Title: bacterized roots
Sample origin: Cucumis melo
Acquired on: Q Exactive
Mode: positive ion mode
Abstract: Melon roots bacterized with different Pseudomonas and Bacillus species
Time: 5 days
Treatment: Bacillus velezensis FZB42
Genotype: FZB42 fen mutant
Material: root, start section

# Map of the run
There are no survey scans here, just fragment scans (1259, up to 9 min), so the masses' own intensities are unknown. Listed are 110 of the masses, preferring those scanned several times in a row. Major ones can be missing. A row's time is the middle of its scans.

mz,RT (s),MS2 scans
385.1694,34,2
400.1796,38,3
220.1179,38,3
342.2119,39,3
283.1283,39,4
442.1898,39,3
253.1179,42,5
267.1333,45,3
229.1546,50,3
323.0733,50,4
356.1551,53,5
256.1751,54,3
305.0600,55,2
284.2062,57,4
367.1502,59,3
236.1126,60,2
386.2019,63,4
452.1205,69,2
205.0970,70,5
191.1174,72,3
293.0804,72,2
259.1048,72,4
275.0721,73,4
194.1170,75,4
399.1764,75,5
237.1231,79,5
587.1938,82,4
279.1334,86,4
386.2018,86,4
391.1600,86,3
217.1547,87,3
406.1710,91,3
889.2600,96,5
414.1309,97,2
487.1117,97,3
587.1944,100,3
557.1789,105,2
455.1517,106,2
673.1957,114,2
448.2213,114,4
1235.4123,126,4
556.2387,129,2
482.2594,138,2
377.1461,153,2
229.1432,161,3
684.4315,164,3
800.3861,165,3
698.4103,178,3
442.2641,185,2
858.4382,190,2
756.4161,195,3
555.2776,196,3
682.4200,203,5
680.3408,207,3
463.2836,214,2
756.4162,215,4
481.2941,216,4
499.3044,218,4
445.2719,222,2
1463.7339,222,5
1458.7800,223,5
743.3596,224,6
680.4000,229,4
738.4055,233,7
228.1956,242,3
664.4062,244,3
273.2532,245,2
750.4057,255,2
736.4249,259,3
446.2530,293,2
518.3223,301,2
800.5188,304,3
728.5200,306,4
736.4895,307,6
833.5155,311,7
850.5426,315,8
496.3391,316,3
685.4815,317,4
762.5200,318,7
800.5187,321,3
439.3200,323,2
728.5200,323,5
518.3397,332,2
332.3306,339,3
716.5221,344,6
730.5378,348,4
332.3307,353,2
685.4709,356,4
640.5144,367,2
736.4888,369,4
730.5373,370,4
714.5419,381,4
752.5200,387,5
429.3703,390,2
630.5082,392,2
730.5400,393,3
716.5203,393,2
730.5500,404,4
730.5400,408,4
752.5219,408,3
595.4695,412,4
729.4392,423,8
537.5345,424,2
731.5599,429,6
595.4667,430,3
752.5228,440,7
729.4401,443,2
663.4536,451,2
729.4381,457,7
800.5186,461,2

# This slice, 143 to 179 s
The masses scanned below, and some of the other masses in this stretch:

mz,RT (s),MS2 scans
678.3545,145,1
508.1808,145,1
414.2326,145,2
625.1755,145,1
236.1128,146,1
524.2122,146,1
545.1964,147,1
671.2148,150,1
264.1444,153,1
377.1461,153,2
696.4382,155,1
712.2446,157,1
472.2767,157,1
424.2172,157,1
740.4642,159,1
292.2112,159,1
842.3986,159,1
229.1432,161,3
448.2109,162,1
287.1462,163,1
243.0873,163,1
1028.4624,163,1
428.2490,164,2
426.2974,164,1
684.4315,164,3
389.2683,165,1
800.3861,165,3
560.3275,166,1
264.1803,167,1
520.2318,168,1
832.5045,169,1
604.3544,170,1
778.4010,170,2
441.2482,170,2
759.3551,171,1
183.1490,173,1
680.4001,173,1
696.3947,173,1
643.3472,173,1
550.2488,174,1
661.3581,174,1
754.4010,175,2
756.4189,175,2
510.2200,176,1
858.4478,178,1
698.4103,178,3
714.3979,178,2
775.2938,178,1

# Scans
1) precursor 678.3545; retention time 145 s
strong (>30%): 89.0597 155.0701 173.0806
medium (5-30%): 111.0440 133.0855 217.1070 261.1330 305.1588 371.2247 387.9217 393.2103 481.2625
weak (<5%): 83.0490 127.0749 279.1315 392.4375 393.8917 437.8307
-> Fragments with one fitting formula: 155.0701 C8H11O3+, 111.0440 C6H7O2+, 89.0597 C4H9O2+. Possible markers: 89.0597 (polyethylene glycol unit). Tentative formulas, best first: C28H56NO17+, score 0.40.

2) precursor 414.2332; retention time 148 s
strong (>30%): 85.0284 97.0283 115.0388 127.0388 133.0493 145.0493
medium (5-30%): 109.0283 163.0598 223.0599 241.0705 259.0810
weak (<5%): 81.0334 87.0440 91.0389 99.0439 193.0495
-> Likely formula C17H32O10 ([M+NH4]+, ion C17H36NO10+). Likely class: Fatty Acyls.
Fragment ions: 85.0284 C4H5O2+; 91.0389 C3H7O3+; 97.0283 C5H5O2+; 109.0283 C6H5O2+; 115.0388 C5H7O3+; 127.0388 C6H7O3+; 133.0493 C5H9O4+; 145.0493 C6H9O4+; 163.0598 C6H11O5+; 223.0599 C11H11O5+
Structure candidates for C17H32O10 [M+NH4]+, most likely first: hexyl 6-O-pentopyranosylhexopyranoside, CCCCCCOC1OC(COC2OCC(O)C(O)C2O)C(O)C(O)C1O: 0.42; 1-Hexanol arabinosylglucoside, CCCCCCOC1OC(COC2OC(CO)C(O)C2O)C(O)C(O)C1O: 0.09; something else: 0.49

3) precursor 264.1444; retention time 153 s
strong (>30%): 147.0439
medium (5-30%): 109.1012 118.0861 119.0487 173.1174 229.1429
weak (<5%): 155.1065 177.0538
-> Neutral losses: C6H10O4 to 118.0861. Fragments with one fitting formula: 173.1174 C9H17O3+, 118.0861 C5H12NO2+.

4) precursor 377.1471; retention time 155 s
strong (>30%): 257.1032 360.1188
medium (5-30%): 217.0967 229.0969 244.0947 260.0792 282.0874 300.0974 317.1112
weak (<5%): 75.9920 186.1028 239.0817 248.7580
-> Likely Riboflavin, Cc1cc2nc3c(=O)[nH]c(=O)nc-3n(CC(O)C(O)C(O)CO)c2cc1C (C17H20N4O6, [M+H]+). Likely class: Pteridines and derivatives.
Fragment ions: 186.1028 C11H12N3+; 217.0967 C12H13N2O2+; 229.0969 C13H13N2O2+; 239.0817 C14H11N2O2+; 257.1032 C13H13N4O2+ (piece *Cn1c2nc(=O)[nH]c(=O)c-2nc2cc(C)c(C)cc21); 260.0792 C13H12N2O4+•; 282.0874 C15H12N3O3+; 300.0974 C15H14N3O4+; 360.1188 C17H18N3O6+
Structure candidates for C17H20N4O6 [M+H]+, most likely first: Riboflavin, Cc1cc2nc3c(=O)[nH]c(=O)nc-3n(CC(O)C(O)C(O)CO)c2cc1C: 0.83; something else: 0.17

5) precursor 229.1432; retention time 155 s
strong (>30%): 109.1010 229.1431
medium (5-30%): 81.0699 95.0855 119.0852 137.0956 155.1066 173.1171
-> Composition C12H21O4+; not identified further.
Fragment ions: 81.0699 C6H9+; 95.0855 C7H11+; 109.1010 C8H13+; 119.0852 C9H11+; 137.0956 C9H13O+; 155.1066 C9H15O2+; 173.1171 C9H17O3+; 229.1431 C12H21O4+ precursor

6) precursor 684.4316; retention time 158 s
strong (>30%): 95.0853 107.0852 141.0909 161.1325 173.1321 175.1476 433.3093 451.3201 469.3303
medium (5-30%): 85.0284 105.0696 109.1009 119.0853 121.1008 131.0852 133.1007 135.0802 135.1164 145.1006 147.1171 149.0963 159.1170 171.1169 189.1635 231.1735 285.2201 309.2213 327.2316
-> Likely formula C36H58O11 ([M+NH4]+, ion C36H62NO11+).
Fragment ions: 85.0284 C4H5O2+; 95.0853 C7H11+; 105.0696 C8H9+; 107.0852 C8H11+; 109.1009 C8H13+; 119.0853 C9H11+; 121.1008 C9H13+; 131.0852 C10H11+; 133.1007 C10H13+; 135.0802 C9H11O+; 135.1164 C10H15+; 141.0909 C8H13O2+; 145.1006 C11H13+; 147.1171 C11H15+; 149.0963 C10H13O+; 159.1170 C12H15+; 161.1325 C12H17+; 171.1169 C13H15+; 173.1321 C13H17+; 175.1476 C13H19+; 189.1635 C14H21+; 231.1735 C16H23O+; 285.2201 C20H29O+; 309.2213 C22H29O+; 327.2316 C22H31O2+

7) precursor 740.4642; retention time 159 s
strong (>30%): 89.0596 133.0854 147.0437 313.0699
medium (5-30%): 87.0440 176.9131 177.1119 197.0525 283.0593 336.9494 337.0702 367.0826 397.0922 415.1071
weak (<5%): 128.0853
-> Best ion formula, uncertain: C32H70NO17+. The call may need more than this one scan.
Fragment ions: 87.0440 C4H7O2+; 89.0596 C4H9O2+; 133.0854 C6H13O3+; 147.0437 C9H7O2+; 177.1119 C8H17O4+; 283.0593 C16H11O5+; 313.0699 C17H13O6+
Structure candidates for C32H66O17 [M+NH4]+, most likely first: HO-PEG16-OH, OCCOCCOCCOCCOCCOCCOCCOCCOCCOCCOCCOCCOCCOCCOCCOCCO: 0.32; something else: 0.68

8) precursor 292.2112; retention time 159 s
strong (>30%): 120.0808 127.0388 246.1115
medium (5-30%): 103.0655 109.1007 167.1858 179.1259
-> Fragments with one fitting formula: 120.0808 C8H10N+. Possible markers: 120.0808 (phenylalanine immonium).

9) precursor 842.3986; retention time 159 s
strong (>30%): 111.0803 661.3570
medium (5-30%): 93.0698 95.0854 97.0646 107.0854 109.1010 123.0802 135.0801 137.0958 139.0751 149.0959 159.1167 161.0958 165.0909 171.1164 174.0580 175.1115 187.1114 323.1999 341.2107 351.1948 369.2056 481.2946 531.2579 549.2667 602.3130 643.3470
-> Fragments with one fitting formula: 171.1164 C13H15+, 159.1167 C12H15+, 149.0959 C10H13O+, 137.0958 C9H13O+, 135.0801 C9H11O+, 123.0802 C8H11O+, 111.0803 C7H11O+, 109.1010 C8H13+, 107.0854 C8H11+, 97.0646 C6H9O+, 95.0854 C7H11+, 93.0698 C7H9+.

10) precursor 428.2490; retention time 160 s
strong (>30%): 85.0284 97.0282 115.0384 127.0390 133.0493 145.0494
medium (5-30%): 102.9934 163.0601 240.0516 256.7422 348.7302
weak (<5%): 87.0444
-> Likely formula C18H34O10 ([M+NH4]+, ion C18H38NO10+). Likely class: Fatty Acyls.
Fragment ions: 85.0284 C4H5O2+; 87.0444 C4H7O2+; 97.0282 C5H5O2+; 115.0384 C5H7O3+; 127.0390 C6H7O3+; 133.0493 C5H9O4+; 145.0494 C6H9O4+; 163.0601 C6H11O5+

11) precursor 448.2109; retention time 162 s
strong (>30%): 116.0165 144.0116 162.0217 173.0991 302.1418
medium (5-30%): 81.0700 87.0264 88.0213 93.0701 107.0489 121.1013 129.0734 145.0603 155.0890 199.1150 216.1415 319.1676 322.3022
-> Likely formula C19H33N3O7S ([M+H]+, ion C19H34N3O7S+). Likely class: Carboxylic acids and derivatives.
Fragment ions: 81.0700 C6H9+; 87.0264 C4H7S+; 88.0213 C3H6NS+; 93.0701 C7H9+; 107.0489 C7H7O+; 116.0165 C4H6NOS+; 121.1013 C9H13+; 129.0734 C7H13S+; 144.0116 C5H6NO2S+; 145.0603 C5H9N2O3+; 155.0890 C9H15S+; 162.0217 C5H8NO3S+; 173.0991 C9H17OS+; 199.1150 C11H19OS+; 216.1415 C11H22NOS+; 302.1418 C14H24NO4S+; 319.1676 C14H27N2O4S+

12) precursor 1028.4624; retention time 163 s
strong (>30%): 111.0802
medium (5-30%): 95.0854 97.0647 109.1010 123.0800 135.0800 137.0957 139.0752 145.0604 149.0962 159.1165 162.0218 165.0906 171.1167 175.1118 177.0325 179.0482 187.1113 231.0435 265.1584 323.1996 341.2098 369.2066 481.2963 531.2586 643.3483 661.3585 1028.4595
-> Best ion formula, uncertain: C48H74N3O19S+. A better scan would help confirm this.
Fragment ions: 95.0854 C7H11+; 97.0647 C6H9O+; 109.1010 C8H13+; 111.0802 C7H11O+; 123.0800 C8H11O+; 135.0800 C9H11O+; 137.0957 C9H13O+; 139.0752 C8H11O2+; 145.0604 C5H9N2O3+; 149.0962 C10H13O+; 159.1165 C12H15+; 162.0218 C5H8NO3S+; 165.0906 C10H13O2+; 171.1167 C13H15+; 175.1118 C12H15O+; 187.1113 C13H15O+; 1028.4595 C48H74N3O19S+ precursor

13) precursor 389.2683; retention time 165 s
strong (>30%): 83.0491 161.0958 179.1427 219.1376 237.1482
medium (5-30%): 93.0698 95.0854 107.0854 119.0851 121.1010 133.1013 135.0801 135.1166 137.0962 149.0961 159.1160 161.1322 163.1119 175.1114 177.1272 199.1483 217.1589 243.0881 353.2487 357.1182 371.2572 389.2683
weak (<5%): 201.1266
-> Composition C24H37O4+; not identified further.
Fragment ions: 83.0491 C5H7O+; 93.0698 C7H9+; 95.0854 C7H11+; 107.0854 C8H11+; 119.0851 C9H11+; 121.1010 C9H13+; 133.1013 C10H13+; 135.0801 C9H11O+; 135.1166 C10H15+; 137.0962 C9H13O+; 149.0961 C10H13O+; 159.1160 C12H15+; 161.0958 C11H13O+; 161.1322 C12H17+; 163.1119 C11H15O+; 175.1114 C12H15O+; 177.1272 C12H17O+; 179.1427 C12H19O+; 199.1483 C15H19+; 201.1266 C14H17O+; 217.1589 C15H21O+; 219.1376 C14H19O2+; 237.1482 C14H21O3+; 353.2487 C24H33O2+; 371.2572 C24H35O3+; 389.2683 C24H37O4+ precursor

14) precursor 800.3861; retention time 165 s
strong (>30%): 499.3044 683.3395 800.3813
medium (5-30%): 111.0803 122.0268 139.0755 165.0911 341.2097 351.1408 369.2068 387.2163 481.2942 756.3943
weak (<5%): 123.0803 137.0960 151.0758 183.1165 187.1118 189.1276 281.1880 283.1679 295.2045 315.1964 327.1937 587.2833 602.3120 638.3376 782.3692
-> Neutral losses: CO2 to 756.3943. Fragments with one fitting formula: 139.0755 C8H11O2+, 123.0803 C8H11O+, 111.0803 C7H11O+.

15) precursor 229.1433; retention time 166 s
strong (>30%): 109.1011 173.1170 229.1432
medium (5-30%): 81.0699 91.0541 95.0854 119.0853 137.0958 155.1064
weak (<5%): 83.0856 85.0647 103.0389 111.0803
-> Composition C12H21O4+; not identified further.
Fragment ions: 81.0699 C6H9+; 83.0856 C6H11+; 91.0541 C7H7+; 95.0854 C7H11+; 109.1011 C8H13+; 111.0803 C7H11O+; 119.0853 C9H11+; 137.0958 C9H13O+; 155.1064 C9H15O2+; 173.1170 C9H17O3+; 229.1432 C12H21O4+ precursor

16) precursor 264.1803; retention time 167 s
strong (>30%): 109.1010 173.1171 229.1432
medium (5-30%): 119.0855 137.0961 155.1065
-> Tentatively the lipid MG 9:1;O (C12H22O5, [M+NH4]+).
Fragment ions: 109.1010 C8H13+; 119.0855 C9H11+; 137.0961 C9H13O+; 155.1065 C9H15O2+; 173.1171 C9H17O3+; 229.1432 C12H21O4+

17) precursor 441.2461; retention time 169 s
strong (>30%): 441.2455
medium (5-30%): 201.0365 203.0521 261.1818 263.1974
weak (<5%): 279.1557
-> Likely formula C21H38O8 ([M+Na]+, ion C21H38NaO8+).
Fragment ions: 201.0365 C6H10NaO6+; 203.0521 C6H12NaO6+; 261.1818 C15H26NaO2+; 263.1974 C15H28NaO2+; 279.1557 C14H24NaO4+; 441.2455 C21H38NaO8+ precursor

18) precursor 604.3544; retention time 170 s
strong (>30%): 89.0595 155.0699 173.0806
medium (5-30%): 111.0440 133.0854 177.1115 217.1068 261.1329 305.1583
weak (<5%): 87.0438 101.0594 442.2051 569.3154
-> Tentatively O=C(O)CCCCC(=O)OCCOCCOCCOCCOCCOCCOCCOCCOCCOCCO or a related isomer (C26H50O14, [M+NH4]+).
Fragment ions: 89.0595 C4H9O2+; 101.0594 C5H9O2+; 111.0440 C6H7O2+; 133.0854 C6H13O3+; 155.0699 C8H11O3+; 173.0806 C8H13O4+; 177.1115 C8H17O4+; 217.1068 C10H17O5+; 261.1329 C12H21O6+; 305.1583 C14H25O7+; 569.3154 C26H49O13+
Structure candidates for C26H50O14 [M+NH4]+, most likely first: O=C(O)CCCCC(=O)OCCOCCOCCOCCOCCOCCOCCOCCOCCOCCO: 0.43; something else: 0.57

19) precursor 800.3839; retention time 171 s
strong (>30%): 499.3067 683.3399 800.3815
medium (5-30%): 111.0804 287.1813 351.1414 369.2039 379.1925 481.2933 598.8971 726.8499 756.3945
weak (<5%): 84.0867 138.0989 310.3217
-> Best ion formula, uncertain: C40H59NNaO14+. Another ion of the same compound would help confirm this.
Fragment ions: 111.0804 C7H11O+; 287.1813 C13H28NaO5+; 351.1414 C16H24NaO7+; 379.1925 C15H32NaO9+; 499.3067 C30H43O6+; 756.3945 C39H59NNaO12+; 800.3815 C40H59NNaO14+ precursor

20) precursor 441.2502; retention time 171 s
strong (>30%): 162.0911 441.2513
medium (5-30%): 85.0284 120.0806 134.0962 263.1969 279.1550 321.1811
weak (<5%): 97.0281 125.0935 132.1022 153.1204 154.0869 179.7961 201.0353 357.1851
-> Fragments with one fitting formula: 134.0962 C9H12N+, 132.1022 C6H14NO2+, 120.0806 C8H10N+, 85.0284 C4H5O2+. Possible markers: 120.0806 (phenylalanine immonium).

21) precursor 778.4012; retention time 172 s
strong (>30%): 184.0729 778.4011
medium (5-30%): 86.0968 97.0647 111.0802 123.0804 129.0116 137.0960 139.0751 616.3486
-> Neutral losses: C6H10O5 to 616.3486. Fragments with one fitting formula: 137.0960 C9H13O+, 123.0804 C8H11O+, 111.0802 C7H11O+, 97.0647 C6H9O+, 86.0968 C5H12N+.

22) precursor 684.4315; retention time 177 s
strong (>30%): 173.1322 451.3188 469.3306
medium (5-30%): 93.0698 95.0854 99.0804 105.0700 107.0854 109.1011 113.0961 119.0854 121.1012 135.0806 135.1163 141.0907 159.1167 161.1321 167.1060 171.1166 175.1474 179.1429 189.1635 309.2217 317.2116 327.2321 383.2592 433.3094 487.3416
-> Likely formula C36H58O11 ([M+NH4]+, ion C36H62NO11+).
Fragment ions: 93.0698 C7H9+; 95.0854 C7H11+; 99.0804 C6H11O+; 105.0700 C8H9+; 107.0854 C8H11+; 109.1011 C8H13+; 113.0961 C7H13O+; 119.0854 C9H11+; 121.1012 C9H13+; 135.0806 C9H11O+; 135.1163 C10H15+; 141.0907 C8H13O2+; 159.1167 C12H15+; 161.1321 C12H17+; 167.1060 C10H15O2+; 171.1166 C13H15+; 173.1322 C13H17+; 175.1474 C13H19+; 179.1429 C12H19O+; 189.1635 C14H21+; 309.2217 C22H29O+; 317.2116 C20H29O3+; 327.2321 C22H31O2+; 487.3416 C30H47O5+

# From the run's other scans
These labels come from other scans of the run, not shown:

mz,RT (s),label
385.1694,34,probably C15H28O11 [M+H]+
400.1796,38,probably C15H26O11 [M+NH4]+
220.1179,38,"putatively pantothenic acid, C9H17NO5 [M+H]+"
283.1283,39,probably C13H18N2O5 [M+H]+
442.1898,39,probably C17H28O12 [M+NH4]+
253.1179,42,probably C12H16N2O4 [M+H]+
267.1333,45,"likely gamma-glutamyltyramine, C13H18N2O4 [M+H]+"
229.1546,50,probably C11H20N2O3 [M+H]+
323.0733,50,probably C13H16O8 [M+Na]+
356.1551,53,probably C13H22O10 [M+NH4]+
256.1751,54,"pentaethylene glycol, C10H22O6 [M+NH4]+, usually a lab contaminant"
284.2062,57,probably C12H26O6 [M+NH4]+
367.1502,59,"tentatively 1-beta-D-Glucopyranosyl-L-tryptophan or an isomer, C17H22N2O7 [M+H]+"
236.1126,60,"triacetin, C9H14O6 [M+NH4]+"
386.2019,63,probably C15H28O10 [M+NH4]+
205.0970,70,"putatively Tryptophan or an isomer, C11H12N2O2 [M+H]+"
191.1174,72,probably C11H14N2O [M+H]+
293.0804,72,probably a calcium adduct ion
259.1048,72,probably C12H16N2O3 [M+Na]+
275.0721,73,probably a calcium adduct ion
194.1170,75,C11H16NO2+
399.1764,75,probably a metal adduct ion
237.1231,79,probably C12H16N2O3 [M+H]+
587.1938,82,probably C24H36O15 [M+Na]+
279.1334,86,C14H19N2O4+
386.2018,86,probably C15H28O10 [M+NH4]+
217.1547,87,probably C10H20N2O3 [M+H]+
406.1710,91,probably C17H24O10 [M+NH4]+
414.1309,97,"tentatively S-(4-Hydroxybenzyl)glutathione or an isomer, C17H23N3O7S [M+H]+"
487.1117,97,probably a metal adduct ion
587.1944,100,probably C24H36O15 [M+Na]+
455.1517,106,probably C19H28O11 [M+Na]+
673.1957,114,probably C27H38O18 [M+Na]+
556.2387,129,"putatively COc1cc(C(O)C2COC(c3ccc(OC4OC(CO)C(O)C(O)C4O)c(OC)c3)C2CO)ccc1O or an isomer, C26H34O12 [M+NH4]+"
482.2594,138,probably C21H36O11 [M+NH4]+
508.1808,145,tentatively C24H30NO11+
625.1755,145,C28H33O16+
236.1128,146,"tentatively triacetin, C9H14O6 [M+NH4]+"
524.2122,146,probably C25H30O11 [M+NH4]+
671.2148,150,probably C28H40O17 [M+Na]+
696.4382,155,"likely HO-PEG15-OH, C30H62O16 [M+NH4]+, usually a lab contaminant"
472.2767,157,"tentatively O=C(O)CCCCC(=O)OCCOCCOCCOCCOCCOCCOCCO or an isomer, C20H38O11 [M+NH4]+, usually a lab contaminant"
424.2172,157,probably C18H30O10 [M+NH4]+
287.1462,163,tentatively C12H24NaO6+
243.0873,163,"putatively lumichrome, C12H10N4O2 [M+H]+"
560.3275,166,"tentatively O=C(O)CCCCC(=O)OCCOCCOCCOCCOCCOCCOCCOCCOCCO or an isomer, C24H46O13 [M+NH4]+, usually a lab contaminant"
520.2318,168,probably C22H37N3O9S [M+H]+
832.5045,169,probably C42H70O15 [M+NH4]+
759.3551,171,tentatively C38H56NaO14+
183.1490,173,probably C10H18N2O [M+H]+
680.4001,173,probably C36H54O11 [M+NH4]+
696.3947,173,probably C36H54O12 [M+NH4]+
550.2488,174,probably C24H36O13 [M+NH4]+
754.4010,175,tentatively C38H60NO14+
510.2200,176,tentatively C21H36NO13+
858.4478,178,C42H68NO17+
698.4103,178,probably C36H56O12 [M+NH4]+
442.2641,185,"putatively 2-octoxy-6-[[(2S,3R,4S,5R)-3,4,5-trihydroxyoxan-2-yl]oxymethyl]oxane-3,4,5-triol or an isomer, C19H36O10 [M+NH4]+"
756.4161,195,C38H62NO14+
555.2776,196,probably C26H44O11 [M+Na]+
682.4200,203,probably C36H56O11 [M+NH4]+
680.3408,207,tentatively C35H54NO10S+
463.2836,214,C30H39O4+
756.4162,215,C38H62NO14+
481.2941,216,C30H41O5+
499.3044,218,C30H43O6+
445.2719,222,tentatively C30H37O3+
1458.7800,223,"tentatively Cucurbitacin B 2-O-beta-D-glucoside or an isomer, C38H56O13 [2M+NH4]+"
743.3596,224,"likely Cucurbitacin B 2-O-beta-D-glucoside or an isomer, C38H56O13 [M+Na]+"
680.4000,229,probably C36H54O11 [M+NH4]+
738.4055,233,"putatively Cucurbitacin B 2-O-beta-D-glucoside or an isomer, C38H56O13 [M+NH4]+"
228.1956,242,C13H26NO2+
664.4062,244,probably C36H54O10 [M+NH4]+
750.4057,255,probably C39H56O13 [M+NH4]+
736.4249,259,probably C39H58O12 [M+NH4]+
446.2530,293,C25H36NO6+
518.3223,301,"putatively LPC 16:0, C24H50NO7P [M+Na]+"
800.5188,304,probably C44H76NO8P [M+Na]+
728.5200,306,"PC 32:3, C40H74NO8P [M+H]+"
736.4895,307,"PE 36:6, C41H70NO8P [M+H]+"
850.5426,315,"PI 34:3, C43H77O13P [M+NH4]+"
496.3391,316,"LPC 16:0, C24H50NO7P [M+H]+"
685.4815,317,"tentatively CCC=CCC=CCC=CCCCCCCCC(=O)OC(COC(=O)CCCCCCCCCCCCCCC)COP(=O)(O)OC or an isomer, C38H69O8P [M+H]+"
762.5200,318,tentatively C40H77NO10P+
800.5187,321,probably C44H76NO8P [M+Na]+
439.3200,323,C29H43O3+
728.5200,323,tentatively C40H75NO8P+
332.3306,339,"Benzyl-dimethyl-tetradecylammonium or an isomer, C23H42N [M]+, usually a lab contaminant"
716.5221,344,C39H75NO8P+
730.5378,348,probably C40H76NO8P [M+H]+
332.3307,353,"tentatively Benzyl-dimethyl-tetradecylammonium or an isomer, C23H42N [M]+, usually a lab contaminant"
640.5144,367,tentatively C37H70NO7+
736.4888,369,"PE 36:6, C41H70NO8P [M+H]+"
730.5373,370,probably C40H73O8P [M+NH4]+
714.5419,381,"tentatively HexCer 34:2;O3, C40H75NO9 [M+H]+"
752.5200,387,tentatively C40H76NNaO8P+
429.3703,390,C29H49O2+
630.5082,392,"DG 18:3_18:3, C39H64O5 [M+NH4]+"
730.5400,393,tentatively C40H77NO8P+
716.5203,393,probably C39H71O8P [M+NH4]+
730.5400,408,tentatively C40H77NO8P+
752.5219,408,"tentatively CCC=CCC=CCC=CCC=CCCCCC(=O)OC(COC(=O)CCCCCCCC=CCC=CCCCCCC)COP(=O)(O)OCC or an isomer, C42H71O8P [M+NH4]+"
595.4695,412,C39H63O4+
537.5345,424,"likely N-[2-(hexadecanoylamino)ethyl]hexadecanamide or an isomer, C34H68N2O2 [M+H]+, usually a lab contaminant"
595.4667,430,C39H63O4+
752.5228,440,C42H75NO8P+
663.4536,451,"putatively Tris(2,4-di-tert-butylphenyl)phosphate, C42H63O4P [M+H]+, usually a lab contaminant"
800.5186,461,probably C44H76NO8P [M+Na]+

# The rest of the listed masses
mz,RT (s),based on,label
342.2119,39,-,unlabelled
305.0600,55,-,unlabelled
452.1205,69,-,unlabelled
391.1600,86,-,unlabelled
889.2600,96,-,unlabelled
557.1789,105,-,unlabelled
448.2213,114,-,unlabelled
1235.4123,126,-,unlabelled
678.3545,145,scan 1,unlabelled
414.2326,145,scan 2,probably C17H32O10 [M+NH4]+
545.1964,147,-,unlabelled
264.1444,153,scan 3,unlabelled
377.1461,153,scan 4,"likely Riboflavin, C17H20N4O6 [M+H]+"
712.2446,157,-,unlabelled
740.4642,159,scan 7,"tentatively C32H70NO17+, in a PEG-type series, so probably a contaminant"
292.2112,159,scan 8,unlabelled
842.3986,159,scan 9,unlabelled
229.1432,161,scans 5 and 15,C12H21O4+
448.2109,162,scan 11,probably C19H33N3O7S [M+H]+
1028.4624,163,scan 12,tentatively C48H74N3O19S+
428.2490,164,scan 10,"probably C18H34O10 [M+NH4]+, in a PEG-type series, so probably a contaminant"
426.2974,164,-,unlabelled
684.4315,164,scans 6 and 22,probably C36H58O11 [M+NH4]+
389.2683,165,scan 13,C24H37O4+
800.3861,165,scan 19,tentatively C40H59NNaO14+
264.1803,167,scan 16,"tentatively MG 9:1;O, C12H22O5 [M+NH4]+"
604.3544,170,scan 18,"tentatively O=C(O)CCCCC(=O)OCCOCCOCCOCCOCCOCCOCCOCCOCCOCCO or an isomer, C26H50O14 [M+NH4]+, usually a lab contaminant"
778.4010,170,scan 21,unlabelled
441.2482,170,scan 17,probably C21H38O8 [M+Na]+
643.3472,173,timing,probably [M+H-2H2O]+ of the molecule that gives 696.3947 (C36H54O12)
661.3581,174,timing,probably [M+H-H2O]+ of the molecule that gives 696.3947 (C36H54O12)
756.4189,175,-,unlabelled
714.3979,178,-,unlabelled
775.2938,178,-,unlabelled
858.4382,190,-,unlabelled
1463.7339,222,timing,probably [2M+Na]+ of the molecule that gives 743.3596 (likely Cucurbitacin B 2-O-beta-D-glucoside or an isomer)
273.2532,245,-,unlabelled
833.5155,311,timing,probably [M+H]+ of the molecule that gives 850.5426 (PI 34:3)
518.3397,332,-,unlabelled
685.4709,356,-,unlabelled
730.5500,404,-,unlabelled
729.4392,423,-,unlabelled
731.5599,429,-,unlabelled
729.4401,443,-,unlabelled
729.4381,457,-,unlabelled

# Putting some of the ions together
- At 173 s, 3 masses probably come from one molecule, C36H54O12: 696.3947 [M+NH4]+, 661.3581 [M+H-H2O]+ and 643.3472 [M+H-2H2O]+.
- At 224 s, 2 masses probably come from one molecule, likely Cucurbitacin B 2-O-beta-D-glucoside or an isomer (C38H56O13): 743.3596 [M+Na]+ and 1463.7339 [2M+Na]+.
- At 315 s, 2 masses probably come from one molecule, PI 34:3 (C43H77O13P): 850.5426 [M+NH4]+ and 833.5155 [M+H]+.